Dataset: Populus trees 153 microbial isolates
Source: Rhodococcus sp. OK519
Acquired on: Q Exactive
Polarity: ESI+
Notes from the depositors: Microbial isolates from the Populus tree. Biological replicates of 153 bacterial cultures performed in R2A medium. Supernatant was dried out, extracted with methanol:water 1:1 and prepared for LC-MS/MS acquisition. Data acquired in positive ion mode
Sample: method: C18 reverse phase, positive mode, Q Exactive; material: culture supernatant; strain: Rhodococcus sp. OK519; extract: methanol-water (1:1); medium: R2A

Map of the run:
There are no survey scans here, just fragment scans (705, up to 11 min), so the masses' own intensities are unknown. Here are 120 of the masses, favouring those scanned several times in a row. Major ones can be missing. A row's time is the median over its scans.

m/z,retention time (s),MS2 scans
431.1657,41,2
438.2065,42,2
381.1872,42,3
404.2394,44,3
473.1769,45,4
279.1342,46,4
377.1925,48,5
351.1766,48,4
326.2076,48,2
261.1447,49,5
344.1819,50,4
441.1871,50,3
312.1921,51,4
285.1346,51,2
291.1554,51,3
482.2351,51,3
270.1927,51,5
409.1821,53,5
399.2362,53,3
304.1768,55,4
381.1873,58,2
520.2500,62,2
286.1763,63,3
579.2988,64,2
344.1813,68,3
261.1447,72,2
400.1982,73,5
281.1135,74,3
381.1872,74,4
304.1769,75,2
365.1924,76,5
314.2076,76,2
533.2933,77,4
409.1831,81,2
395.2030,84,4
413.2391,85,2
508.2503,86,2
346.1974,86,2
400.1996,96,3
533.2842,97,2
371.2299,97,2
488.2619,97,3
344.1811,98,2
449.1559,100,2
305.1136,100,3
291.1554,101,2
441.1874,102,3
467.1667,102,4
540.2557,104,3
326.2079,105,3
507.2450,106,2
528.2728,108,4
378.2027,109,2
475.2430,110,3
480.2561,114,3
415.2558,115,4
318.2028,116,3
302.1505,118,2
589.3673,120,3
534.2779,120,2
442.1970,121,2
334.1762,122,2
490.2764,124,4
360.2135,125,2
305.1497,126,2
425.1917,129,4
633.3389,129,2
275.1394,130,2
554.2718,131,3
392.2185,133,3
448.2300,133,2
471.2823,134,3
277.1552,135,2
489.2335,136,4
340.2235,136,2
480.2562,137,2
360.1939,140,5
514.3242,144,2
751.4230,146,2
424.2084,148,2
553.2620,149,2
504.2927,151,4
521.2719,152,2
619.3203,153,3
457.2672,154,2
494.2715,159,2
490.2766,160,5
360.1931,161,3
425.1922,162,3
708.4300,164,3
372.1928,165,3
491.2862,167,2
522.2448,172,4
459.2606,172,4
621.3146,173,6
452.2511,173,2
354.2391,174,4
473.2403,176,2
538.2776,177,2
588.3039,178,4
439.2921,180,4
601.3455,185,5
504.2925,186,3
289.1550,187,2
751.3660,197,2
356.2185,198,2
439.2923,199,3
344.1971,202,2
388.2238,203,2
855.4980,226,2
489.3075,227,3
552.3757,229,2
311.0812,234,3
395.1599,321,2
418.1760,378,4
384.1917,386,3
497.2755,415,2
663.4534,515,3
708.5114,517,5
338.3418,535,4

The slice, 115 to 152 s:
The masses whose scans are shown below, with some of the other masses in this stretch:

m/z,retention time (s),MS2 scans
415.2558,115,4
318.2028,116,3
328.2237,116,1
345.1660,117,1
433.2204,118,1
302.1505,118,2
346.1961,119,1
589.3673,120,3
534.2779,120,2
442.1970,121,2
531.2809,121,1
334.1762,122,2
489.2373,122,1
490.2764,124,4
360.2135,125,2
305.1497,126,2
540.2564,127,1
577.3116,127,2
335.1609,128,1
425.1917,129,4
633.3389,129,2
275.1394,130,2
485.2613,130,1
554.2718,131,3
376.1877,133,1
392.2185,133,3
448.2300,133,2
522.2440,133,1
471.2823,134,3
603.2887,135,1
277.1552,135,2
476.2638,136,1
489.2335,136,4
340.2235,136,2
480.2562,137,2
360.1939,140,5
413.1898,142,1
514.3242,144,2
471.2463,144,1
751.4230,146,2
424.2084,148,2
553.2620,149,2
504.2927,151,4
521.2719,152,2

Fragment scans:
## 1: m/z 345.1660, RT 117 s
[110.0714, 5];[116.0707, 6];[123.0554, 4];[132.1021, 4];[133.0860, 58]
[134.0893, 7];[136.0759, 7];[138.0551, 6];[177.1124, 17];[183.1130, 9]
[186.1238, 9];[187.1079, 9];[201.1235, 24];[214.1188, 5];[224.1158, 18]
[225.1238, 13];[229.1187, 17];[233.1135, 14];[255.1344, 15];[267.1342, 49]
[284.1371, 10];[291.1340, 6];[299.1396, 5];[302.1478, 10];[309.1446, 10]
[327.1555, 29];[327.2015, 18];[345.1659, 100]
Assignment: Ion formula probably C15H25N2O7+. (p = 0.81).
Annotated peaks:
- 116.0707 C5H10NO2+
- 123.0554 C6H7N2O+
- 132.1021 C6H14NO2+
- 133.0860 C6H13O3+
- 136.0759 C8H10NO+
- 138.0551 C7H8NO2+
- 177.1124 C8H17O4+
- 183.1130 C9H15N2O2+
- 187.1079 C8H15N2O3+
- 201.1235 C9H17N2O3+
- 224.1158 C11H16N2O3+•
- 225.1238 C11H17N2O3+
- 229.1187 C10H17N2O4+
- 233.1135 C9H17N2O5+
- 255.1344 C12H19N2O4+ (C3H6O3 lost)
- 267.1342 C13H19N2O4+ (C2H6O3 lost)
- 284.1371 C13H20N2O5+•
- 291.1340 C15H19N2O4+ (3 H2O lost)
- 302.1478 C13H22N2O6+•
- 309.1446 C15H21N2O5+ (2 H2O lost)
- 327.1555 C15H23N2O6+ (H2O lost)
- 345.1659 C15H25N2O7+ (precursor)

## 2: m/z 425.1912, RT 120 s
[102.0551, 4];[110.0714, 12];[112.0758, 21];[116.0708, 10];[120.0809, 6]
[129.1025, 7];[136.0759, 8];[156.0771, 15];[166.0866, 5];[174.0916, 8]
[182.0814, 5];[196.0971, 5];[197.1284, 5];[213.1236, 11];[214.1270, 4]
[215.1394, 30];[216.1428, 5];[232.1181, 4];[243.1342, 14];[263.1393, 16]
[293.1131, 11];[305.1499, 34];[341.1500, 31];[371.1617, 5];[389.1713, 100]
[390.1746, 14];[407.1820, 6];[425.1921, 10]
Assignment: Likely formula C20H28N2O8 ([M+H]+, ion C20H29N2O8+). (p = 0.96). Likely class: Carboxylic acids and derivatives.
Annotated peaks:
- 102.0551 C4H8NO2+
- 112.0758 C6H10NO+
- 116.0708 C5H10NO2+
- 120.0809 C8H10N+
- 129.1025 C6H13N2O+
- 136.0759 C8H10NO+
- 166.0866 C9H12NO2+
- 174.0916 C11H12NO+
- 182.0814 C9H12NO3+
- 196.0971 C10H14NO3+
- 197.1284 C10H17N2O2+
- 213.1236 C10H17N2O3+
- 215.1394 C10H19N2O3+
- 232.1181 C10H18NO5+
- 243.1342 C11H19N2O4+
- 263.1393 C14H19N2O3+
- 293.1131 C14H17N2O5+
- 305.1499 C16H21N2O4+
- 341.1500 C19H21N2O4+
- 371.1617 C20H23N2O5+ (3 H2O lost)
- 389.1713 C20H25N2O6+ (2 H2O lost)
- 407.1820 C20H27N2O7+ (H2O lost)
- 425.1921 C20H29N2O8+ (precursor)

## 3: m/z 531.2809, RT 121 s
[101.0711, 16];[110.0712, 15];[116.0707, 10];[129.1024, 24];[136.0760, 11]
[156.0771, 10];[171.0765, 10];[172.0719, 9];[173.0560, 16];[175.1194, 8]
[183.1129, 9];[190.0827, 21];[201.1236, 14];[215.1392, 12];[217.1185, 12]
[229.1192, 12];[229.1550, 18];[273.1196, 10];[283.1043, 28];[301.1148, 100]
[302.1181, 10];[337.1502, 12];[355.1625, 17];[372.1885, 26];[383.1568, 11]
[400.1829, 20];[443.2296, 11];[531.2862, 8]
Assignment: Small ions: 173.0560 C6H9N2O4+, 172.0719 C6H10N3O3+, 171.0765 C7H11N2O3+, 156.0771 C6H10N3O2+, 136.0760 C8H10NO+, 129.1024 C6H13N2O+, 116.0707 C5H10NO2+, 110.0712 C5H8N3+, 101.0711 C4H9N2O+. Candidate ion formulas, none certain: C27H39N4O7+ 0.12. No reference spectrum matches.

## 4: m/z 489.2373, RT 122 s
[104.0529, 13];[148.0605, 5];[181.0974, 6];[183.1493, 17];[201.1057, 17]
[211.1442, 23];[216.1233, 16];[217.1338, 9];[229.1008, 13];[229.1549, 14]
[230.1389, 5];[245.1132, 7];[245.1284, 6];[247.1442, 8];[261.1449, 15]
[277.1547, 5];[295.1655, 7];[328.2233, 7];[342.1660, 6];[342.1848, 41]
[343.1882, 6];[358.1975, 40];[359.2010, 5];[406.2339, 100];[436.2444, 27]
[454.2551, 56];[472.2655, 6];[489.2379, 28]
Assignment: Likely formula C21H36N4O7S ([M+H]+, ion C21H37N4O7S+). (p = 0.98). Likely class: Polypeptides.
Annotated peaks:
- 104.0529 C4H10NS+
- 148.0605 C5H10NO4+
- 181.0974 C9H13N2O2+
- 183.1493 C10H19N2O+
- 201.1057 C9H17N2OS+
- 211.1442 C11H19N2O2+
- 216.1233 C10H18NO4+
- 217.1338 C13H17N2O+
- 229.1549 C11H21N2O3+
- 230.1389 C11H20NO4+
- 245.1132 C10H17N2O5+
- 245.1284 C14H17N2O2+
- 247.1442 C14H19N2O2+
- 261.1449 C11H21N2O5+
- 277.1547 C15H21N2O3+
- 295.1655 C15H23N2O4+
- 328.2233 C16H30N3O4+
- 342.1660 C15H24N3O6+
- 342.1848 C16H28N3O3S+
- 358.1975 C16H28N3O6+
- 406.2339 C21H32N3O5+
- 489.2379 C21H37N4O7S+ (precursor)

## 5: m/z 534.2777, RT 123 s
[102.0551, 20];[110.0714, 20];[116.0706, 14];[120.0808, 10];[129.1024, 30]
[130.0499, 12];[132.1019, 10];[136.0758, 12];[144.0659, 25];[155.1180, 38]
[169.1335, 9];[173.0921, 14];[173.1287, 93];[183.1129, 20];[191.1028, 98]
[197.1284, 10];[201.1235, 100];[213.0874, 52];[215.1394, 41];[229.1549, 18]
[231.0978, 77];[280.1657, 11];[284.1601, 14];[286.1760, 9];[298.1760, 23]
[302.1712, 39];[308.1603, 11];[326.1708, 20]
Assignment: Small ions: 173.1287 C8H17N2O2+, 173.0921 C7H13N2O3+, 169.1335 C9H17N2O+, 155.1180 C8H15N2O+, 144.0659 C6H10NO3+, 136.0758 C8H10NO+, 132.1019 C6H14NO2+, 130.0499 C5H8NO3+, 129.1024 C6H13N2O+, 120.0808 C8H10N+, 116.0706 C5H10NO2+, 110.0714 C5H8N3+, 102.0551 C4H8NO2+. Often a marker: 110.0714 (histidine immonium); isomers are possible. Candidate ion formulas, none certain: C22H40N5O10+ 0.22. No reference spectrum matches.

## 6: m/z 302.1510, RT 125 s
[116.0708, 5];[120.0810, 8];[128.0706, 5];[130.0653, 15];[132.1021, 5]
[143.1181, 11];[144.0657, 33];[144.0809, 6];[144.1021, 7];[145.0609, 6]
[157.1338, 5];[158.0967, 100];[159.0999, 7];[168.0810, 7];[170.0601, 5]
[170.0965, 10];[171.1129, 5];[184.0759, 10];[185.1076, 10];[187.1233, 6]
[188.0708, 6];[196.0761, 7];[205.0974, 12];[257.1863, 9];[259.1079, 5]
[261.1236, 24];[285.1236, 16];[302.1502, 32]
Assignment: Likely formula C16H19N3O3 ([M+H]+, ion C16H20N3O3+). (p = 0.97).
Annotated peaks:
- 116.0708 C5H10NO2+
- 120.0810 C8H10N+
- 128.0706 C6H10NO2+
- 130.0653 C9H8N+
- 132.1021 C6H14NO2+
- 143.1181 C7H15N2O+
- 144.0657 C6H10NO3+
- 144.0809 C10H10N+
- 144.1021 C7H14NO2+
- 145.0609 C5H9N2O3+
- 158.0967 C11H12N+
- 168.0810 C12H10N+
- 170.0601 C11H8NO+
- 170.0965 C12H12N+
- 171.1129 C8H15N2O2+
- 184.0759 C12H10NO+
- 185.1076 C12H13N2+
- 187.1233 C12H15N2+
- 188.0708 C11H10NO2+
- 196.0761 C13H10NO+
- 205.0974 C11H13N2O2+ (C5H7NO lost)
- 259.1079 C14H15N2O3+ (C2H5N lost)
- 261.1236 C14H17N2O3+ (C2H3N lost)
- 285.1236 C16H17N2O3+ (NH3 lost)
- 302.1502 C16H20N3O3+ (precursor)
Possible structures for C16H19N3O3 [M+H]+ (probability):
- CC(NC(=O)C1Cc2c([nH]c3ccccc23)C(C)N1)C(=O)O (in silico) (0.16)
- something else (0.84)

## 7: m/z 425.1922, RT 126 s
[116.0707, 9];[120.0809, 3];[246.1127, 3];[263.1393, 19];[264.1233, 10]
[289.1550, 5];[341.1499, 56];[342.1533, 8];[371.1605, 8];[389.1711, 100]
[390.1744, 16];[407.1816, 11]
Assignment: Likely formula C20H28N2O8 ([M+H]+, ion C20H29N2O8+). (p = 0.98). Likely class: Carboxylic acids and derivatives.
Annotated peaks:
- 116.0707 C5H10NO2+
- 263.1393 C14H19N2O3+
- 264.1233 C14H18NO4+
- 289.1550 C16H21N2O3+
- 341.1499 C19H21N2O4+
- 371.1605 C20H23N2O5+ (3 H2O lost)
- 389.1711 C20H25N2O6+ (2 H2O lost)
- 407.1816 C20H27N2O7+ (H2O lost)
Possible structures for C20H28N2O8 [M+H]+ (probability):
- O=C(CNC(Cc1ccccc1)C(=O)N1CCCC1C(=O)O)C(O)C(O)C(O)CO (in silico) (0.16)
- O=C(O)C1CCCN1C(=O)C(Cc1ccccc1)NCC1(O)OC(CO)C(O)C1O (in silico) (0.03)
- something else (0.81)

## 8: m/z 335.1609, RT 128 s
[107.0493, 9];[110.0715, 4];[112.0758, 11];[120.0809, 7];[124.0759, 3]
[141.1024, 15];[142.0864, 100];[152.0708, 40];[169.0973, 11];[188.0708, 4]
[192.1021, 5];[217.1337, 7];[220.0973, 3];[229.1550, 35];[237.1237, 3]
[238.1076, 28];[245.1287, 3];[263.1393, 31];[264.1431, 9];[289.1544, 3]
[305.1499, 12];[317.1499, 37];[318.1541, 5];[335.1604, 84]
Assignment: Likely formula C17H22N2O5 ([M+H]+, ion C17H23N2O5+). (p = 0.97). Likely class: Carboxylic acids and derivatives.
Annotated peaks:
- 107.0493 C7H7O+
- 112.0758 C6H10NO+
- 120.0809 C8H10N+
- 141.1024 C7H13N2O+
- 142.0864 C7H12NO2+
- 152.0708 C8H10NO2+
- 169.0973 C8H13N2O2+
- 188.0708 C11H10NO2+
- 192.1021 C11H14NO2+
- 217.1337 C13H17N2O+
- 238.1076 C12H16NO4+ (C5H7NO lost)
- 263.1393 C14H19N2O3+ (C3H4O2 lost)
- 305.1499 C16H21N2O4+ (CH2O lost)
- 317.1499 C17H21N2O4+ (H2O lost)
- 335.1604 C17H23N2O5+ (precursor)

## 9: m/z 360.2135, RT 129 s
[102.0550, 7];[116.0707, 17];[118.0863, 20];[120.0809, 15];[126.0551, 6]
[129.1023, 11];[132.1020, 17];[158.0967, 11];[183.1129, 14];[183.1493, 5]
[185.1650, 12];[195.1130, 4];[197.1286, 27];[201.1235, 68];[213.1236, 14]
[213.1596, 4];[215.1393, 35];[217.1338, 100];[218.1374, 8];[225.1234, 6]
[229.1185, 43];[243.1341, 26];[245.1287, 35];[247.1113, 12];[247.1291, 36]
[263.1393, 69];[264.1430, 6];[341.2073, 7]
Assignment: Likely formula C16H29N3O6 ([M+H]+, ion C16H30N3O6+). (p = 0.98).
Annotated peaks:
- 102.0550 C4H8NO2+
- 116.0707 C5H10NO2+
- 118.0863 C5H12NO2+
- 120.0809 C8H10N+
- 126.0551 C6H8NO2+
- 129.1023 C6H13N2O+
- 132.1020 C6H14NO2+
- 158.0967 C11H12N+
- 183.1129 C9H15N2O2+
- 183.1493 C10H19N2O+
- 185.1650 C10H21N2O+
- 195.1130 C10H15N2O2+
- 197.1286 C10H17N2O2+
- 201.1235 C9H17N2O3+
- 213.1236 C10H17N2O3+
- 213.1596 C11H21N2O2+
- 215.1393 C10H19N2O3+
- 217.1338 C13H17N2O+
- 225.1234 C11H17N2O3+
- 229.1185 C10H17N2O4+
- 243.1341 C11H19N2O4+
- 245.1287 C14H17N2O2+
- 247.1291 C10H19N2O5+
- 263.1393 C14H19N2O3+

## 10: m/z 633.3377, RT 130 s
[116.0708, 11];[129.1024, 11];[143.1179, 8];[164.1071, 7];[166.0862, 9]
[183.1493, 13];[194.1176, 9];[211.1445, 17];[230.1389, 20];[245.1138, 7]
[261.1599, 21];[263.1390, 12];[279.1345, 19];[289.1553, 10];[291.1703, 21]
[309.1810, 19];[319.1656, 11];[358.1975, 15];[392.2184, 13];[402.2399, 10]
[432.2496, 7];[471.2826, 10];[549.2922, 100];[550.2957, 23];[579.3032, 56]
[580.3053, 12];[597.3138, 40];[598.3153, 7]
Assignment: Small ions: 164.1071 C10H14NO+, 143.1179 C7H15N2O+, 129.1024 C6H13N2O+, 116.0708 C5H10NO2+. Formula: undetermined. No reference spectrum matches.

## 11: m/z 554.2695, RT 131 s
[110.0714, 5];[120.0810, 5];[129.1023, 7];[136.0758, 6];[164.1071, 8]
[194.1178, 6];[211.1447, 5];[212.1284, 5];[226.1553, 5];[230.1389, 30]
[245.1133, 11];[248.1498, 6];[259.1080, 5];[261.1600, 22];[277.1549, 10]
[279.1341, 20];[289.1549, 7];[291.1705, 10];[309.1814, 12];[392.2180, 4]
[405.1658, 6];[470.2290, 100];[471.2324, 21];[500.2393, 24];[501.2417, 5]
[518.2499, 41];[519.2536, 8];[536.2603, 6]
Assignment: Precursor loses 2 H2O to 518.2499, 3 H2O to 500.2393. Small ions: 164.1071 C10H14NO+, 136.0758 C8H10NO+, 129.1023 C6H13N2O+. Candidate ion formulas, none certain: C26H40N3O10+ 0.18. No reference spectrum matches.

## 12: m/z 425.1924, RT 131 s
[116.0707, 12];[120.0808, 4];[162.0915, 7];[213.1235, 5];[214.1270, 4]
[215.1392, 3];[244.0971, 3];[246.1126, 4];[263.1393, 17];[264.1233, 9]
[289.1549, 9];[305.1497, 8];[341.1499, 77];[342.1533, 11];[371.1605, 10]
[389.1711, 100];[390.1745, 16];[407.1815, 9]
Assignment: Likely formula C20H28N2O8 ([M+H]+, ion C20H29N2O8+). (p = 0.97). Likely class: Carboxylic acids and derivatives.
Annotated peaks:
- 116.0707 C5H10NO2+
- 120.0808 C8H10N+
- 162.0915 C10H12NO+
- 213.1235 C10H17N2O3+
- 246.1126 C14H16NO3+
- 263.1393 C14H19N2O3+
- 264.1233 C14H18NO4+
- 289.1549 C16H21N2O3+
- 305.1497 C16H21N2O4+
- 341.1499 C19H21N2O4+
- 371.1605 C20H23N2O5+ (3 H2O lost)
- 389.1711 C20H25N2O6+ (2 H2O lost)
- 407.1815 C20H27N2O7+ (H2O lost)
Possible structures for C20H28N2O8 [M+H]+ (probability):
- O=C(CNC(Cc1ccccc1)C(=O)N1CCCC1C(=O)O)C(O)C(O)C(O)CO (in silico) (0.16)
- O=C(O)C1CCCN1C(=O)C(Cc1ccccc1)NCC1(O)OC(CO)C(O)C1O (in silico) (0.03)
- something else (0.81)

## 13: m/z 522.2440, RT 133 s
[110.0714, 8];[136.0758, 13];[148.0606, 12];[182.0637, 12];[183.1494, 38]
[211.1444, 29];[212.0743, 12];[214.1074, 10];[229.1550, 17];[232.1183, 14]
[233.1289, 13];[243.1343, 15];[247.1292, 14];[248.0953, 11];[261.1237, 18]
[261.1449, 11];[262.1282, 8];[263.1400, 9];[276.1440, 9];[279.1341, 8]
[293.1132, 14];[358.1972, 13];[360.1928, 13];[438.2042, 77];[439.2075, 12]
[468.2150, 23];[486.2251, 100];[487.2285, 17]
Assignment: Likely formula C25H35N3O9 ([M+H]+, ion C25H36N3O9+). A better scan would help confirm this. (p = 0.83).
Annotated peaks:
- 110.0714 C5H8N3+
- 136.0758 C8H10NO+
- 148.0606 C5H10NO4+
- 183.1494 C10H19N2O+
- 211.1444 C11H19N2O2+
- 214.1074 C10H16NO4+
- 229.1550 C11H21N2O3+
- 232.1183 C10H18NO5+
- 233.1289 C13H17N2O2+
- 243.1343 C11H19N2O4+
- 247.1292 C10H19N2O5+
- 248.0953 C16H12N2O+•
- 261.1237 C14H17N2O3+
- 261.1449 C11H21N2O5+
- 263.1400 C14H19N2O3+
- 276.1440 C12H22NO6+
- 279.1341 C14H19N2O4+
- 293.1132 C14H17N2O5+
- 358.1972 C16H28N3O6+
- 360.1928 C19H26N3O4+
- 438.2042 C24H28N3O5+
- 468.2150 C25H30N3O6+ (3 H2O lost)
- 486.2251 C25H32N3O7+ (2 H2O lost)

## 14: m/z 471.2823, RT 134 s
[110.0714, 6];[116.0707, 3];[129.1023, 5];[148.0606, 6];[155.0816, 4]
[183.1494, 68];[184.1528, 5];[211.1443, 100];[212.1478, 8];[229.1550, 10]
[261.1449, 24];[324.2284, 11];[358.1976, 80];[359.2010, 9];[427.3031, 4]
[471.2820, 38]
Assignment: Likely formula C22H38N4O7 ([M+H]+, ion C22H39N4O7+). (p = 0.99). Likely class: Polypeptides.
Annotated peaks:
- 110.0714 C5H8N3+
- 129.1023 C6H13N2O+
- 148.0606 C5H10NO4+
- 183.1494 C10H19N2O+
- 211.1443 C11H19N2O2+
- 229.1550 C11H21N2O3+
- 261.1449 C11H21N2O5+
- 324.2284 C17H30N3O3+
- 358.1976 C16H28N3O6+
- 471.2820 C22H39N4O7+ (precursor)

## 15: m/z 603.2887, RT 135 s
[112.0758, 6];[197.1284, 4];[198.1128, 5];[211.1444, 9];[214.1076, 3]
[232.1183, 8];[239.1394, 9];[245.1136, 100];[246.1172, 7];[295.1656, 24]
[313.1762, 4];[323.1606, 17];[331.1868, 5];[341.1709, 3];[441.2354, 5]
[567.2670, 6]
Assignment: Ion formula probably C26H43N4O12+. (p = 0.55).
Annotated peaks:
- 112.0758 C6H10NO+
- 198.1128 C10H16NO3+
- 211.1444 C11H19N2O2+
- 232.1183 C10H18NO5+
- 239.1394 C12H19N2O3+
- 245.1136 C10H17N2O5+
- 295.1656 C15H23N2O4+
- 323.1606 C16H23N2O5+
- 331.1868 C15H27N2O6+
- 441.2354 C20H33N4O7+
- 567.2670 C26H39N4O10+ (2 H2O lost)

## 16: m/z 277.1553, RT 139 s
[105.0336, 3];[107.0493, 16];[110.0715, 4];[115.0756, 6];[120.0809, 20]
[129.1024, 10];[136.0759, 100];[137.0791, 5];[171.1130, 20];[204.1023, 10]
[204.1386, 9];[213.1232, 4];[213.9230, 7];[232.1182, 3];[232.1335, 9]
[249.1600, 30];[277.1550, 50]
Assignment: [M+H]+ of C15H20N2O3; a weak lead is Cyclo(Tyr-Leu), CC(C)CC1NC(=O)C(Cc2ccc(O)cc2)NC1=O or something close to it. (p = 0.50). Likely class: Carboxylic acids and derivatives.
Annotated peaks:
- 107.0493 C7H7O+
- 115.0756 C6H11O2+
- 120.0809 C8H10N+
- 129.1024 C6H13N2O+
- 136.0759 C8H10NO+
- 171.1130 C8H15N2O2+
- 204.1023 C12H14NO2+ (C3H7NO lost)
- 204.1386 C13H18NO+ (C2H3NO2 lost)
- 213.1232 C10H17N2O3+ (C5H4 lost)
- 232.1335 C14H18NO2+ (CH3NO lost)
- 249.1600 C14H21N2O2+ (CO lost)
- 277.1550 C15H21N2O3+ (precursor)

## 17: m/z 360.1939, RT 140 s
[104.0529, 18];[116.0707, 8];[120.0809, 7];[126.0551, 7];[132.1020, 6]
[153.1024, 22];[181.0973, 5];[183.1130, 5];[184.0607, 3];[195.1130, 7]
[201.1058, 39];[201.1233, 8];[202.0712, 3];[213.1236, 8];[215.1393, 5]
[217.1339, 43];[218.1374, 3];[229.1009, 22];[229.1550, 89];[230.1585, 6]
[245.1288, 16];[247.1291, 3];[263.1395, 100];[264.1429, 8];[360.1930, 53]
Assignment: Candidate ion formulas, none certain: C16H30N3O4S+ 0.55. The first would be C16H29N3O4S as [M+H]+. If C16H30N3O4S+: fragment formulas: 263.1395 C14H19N2O3+, 245.1288 C14H17N2O2+, 229.1550 C11H21N2O3+, 229.1009 C10H17N2O2S+, 217.1339 C13H17N2O+, 215.1393 C10H19N2O3+, 213.1236 C10H17N2O3+, 201.1233 C9H17N2O3+, 201.1058 C9H17N2OS+, 195.1130 C10H15N2O2+, 183.1130 C9H15N2O2+, 181.0973 C9H13N2O2+, 153.1024 C8H13N2O+, 132.1020 C6H14NO2+, 126.0551 C6H8NO2+, 120.0809 C8H10N+, 116.0707 C5H10NO2+, 104.0529 C4H10NS+. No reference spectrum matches.

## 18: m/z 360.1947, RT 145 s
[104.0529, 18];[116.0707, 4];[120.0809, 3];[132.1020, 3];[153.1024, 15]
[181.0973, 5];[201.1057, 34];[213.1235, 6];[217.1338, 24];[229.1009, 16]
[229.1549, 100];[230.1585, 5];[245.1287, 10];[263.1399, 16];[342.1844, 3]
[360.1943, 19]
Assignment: Likely formula C16H29N3O4S ([M+H]+, ion C16H30N3O4S+). (p = 0.85).
Annotated peaks:
- 104.0529 C4H10NS+
- 116.0707 C5H10NO2+
- 153.1024 C8H13N2O+
- 181.0973 C9H13N2O2+
- 201.1057 C9H17N2OS+
- 213.1235 C10H17N2O3+
- 217.1338 C13H17N2O+
- 229.1009 C10H17N2O2S+
- 229.1549 C11H21N2O3+
- 245.1287 C14H17N2O2+
- 263.1399 C14H19N2O3+
- 360.1943 C16H30N3O4S+ (precursor)
Possible structures for C16H29N3O4S [M+H]+ (probability):
- Met-Pro-Ile, CCC(C)C(NC(=O)C1CCCN1C(=O)C(N)CCSC)C(=O)O (0.14)
- Met-Pro-Leu, CSCCC(N)C(=O)N1CCCC1C(=O)NC(CC(C)C)C(=O)O (0.14)
- something else (0.72)

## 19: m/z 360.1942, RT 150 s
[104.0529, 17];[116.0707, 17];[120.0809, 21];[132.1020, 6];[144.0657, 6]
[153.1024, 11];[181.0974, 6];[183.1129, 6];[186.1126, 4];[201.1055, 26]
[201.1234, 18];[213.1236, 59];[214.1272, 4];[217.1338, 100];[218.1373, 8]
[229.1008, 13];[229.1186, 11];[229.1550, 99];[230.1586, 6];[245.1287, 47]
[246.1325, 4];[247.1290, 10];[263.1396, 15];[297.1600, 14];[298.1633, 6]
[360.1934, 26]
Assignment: Likely formula C16H29N3O4S ([M+H]+, ion C16H30N3O4S+). A better scan would help confirm this. (p = 0.72).
Annotated peaks:
- 104.0529 C4H10NS+
- 116.0707 C5H10NO2+
- 120.0809 C8H10N+
- 132.1020 C6H14NO2+
- 144.0657 C6H10NO3+
- 153.1024 C8H13N2O+
- 181.0974 C9H13N2O2+
- 183.1129 C9H15N2O2+
- 201.1055 C9H17N2OS+
- 201.1234 C9H17N2O3+
- 213.1236 C10H17N2O3+
- 217.1338 C13H17N2O+
- 229.1008 C10H17N2O2S+
- 229.1186 C10H17N2O4+
- 229.1550 C11H21N2O3+
- 245.1287 C14H17N2O2+
- 263.1396 C14H19N2O3+
- 360.1934 C16H30N3O4S+ (precursor)

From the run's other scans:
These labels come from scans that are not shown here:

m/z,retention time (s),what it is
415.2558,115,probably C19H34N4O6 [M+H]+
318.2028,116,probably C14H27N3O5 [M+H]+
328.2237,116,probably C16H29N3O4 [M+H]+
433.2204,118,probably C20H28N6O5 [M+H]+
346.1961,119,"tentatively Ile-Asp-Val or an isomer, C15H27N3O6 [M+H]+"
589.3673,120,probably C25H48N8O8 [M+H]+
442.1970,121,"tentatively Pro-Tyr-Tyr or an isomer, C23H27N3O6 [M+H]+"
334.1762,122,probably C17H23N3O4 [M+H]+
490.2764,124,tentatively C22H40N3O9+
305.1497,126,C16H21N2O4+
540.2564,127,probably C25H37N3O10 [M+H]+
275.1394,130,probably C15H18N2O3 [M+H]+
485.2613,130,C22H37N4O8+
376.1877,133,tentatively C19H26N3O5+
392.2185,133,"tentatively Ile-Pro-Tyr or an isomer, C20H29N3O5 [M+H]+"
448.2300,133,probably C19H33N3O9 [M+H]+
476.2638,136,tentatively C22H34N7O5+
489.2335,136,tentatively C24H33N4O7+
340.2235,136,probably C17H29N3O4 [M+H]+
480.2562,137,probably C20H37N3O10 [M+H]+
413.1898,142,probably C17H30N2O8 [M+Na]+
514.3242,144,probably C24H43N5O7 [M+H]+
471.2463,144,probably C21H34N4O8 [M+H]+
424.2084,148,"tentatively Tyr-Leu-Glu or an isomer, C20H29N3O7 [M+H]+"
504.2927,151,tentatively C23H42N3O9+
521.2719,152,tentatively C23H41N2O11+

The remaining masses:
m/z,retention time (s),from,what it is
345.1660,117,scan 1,tentatively C15H25N2O7+
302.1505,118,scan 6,probably C16H19N3O3 [M+H]+
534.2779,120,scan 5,not assigned
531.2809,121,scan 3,not assigned
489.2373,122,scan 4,probably C21H36N4O7S [M+H]+
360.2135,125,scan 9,probably C16H29N3O6 [M+H]+
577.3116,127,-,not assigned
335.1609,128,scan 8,probably C17H22N2O5 [M+H]+
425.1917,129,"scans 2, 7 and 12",probably C20H28N2O8 [M+H]+
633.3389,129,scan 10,not assigned
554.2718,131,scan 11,not assigned
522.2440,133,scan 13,probably C25H35N3O9 [M+H]+
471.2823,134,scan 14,probably C22H38N4O7 [M+H]+
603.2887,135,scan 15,tentatively C26H43N4O12+
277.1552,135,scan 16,"tentatively Cyclo(Tyr-Leu) or an isomer, C15H20N2O3 [M+H]+"
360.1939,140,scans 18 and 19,probably C16H29N3O4S [M+H]+
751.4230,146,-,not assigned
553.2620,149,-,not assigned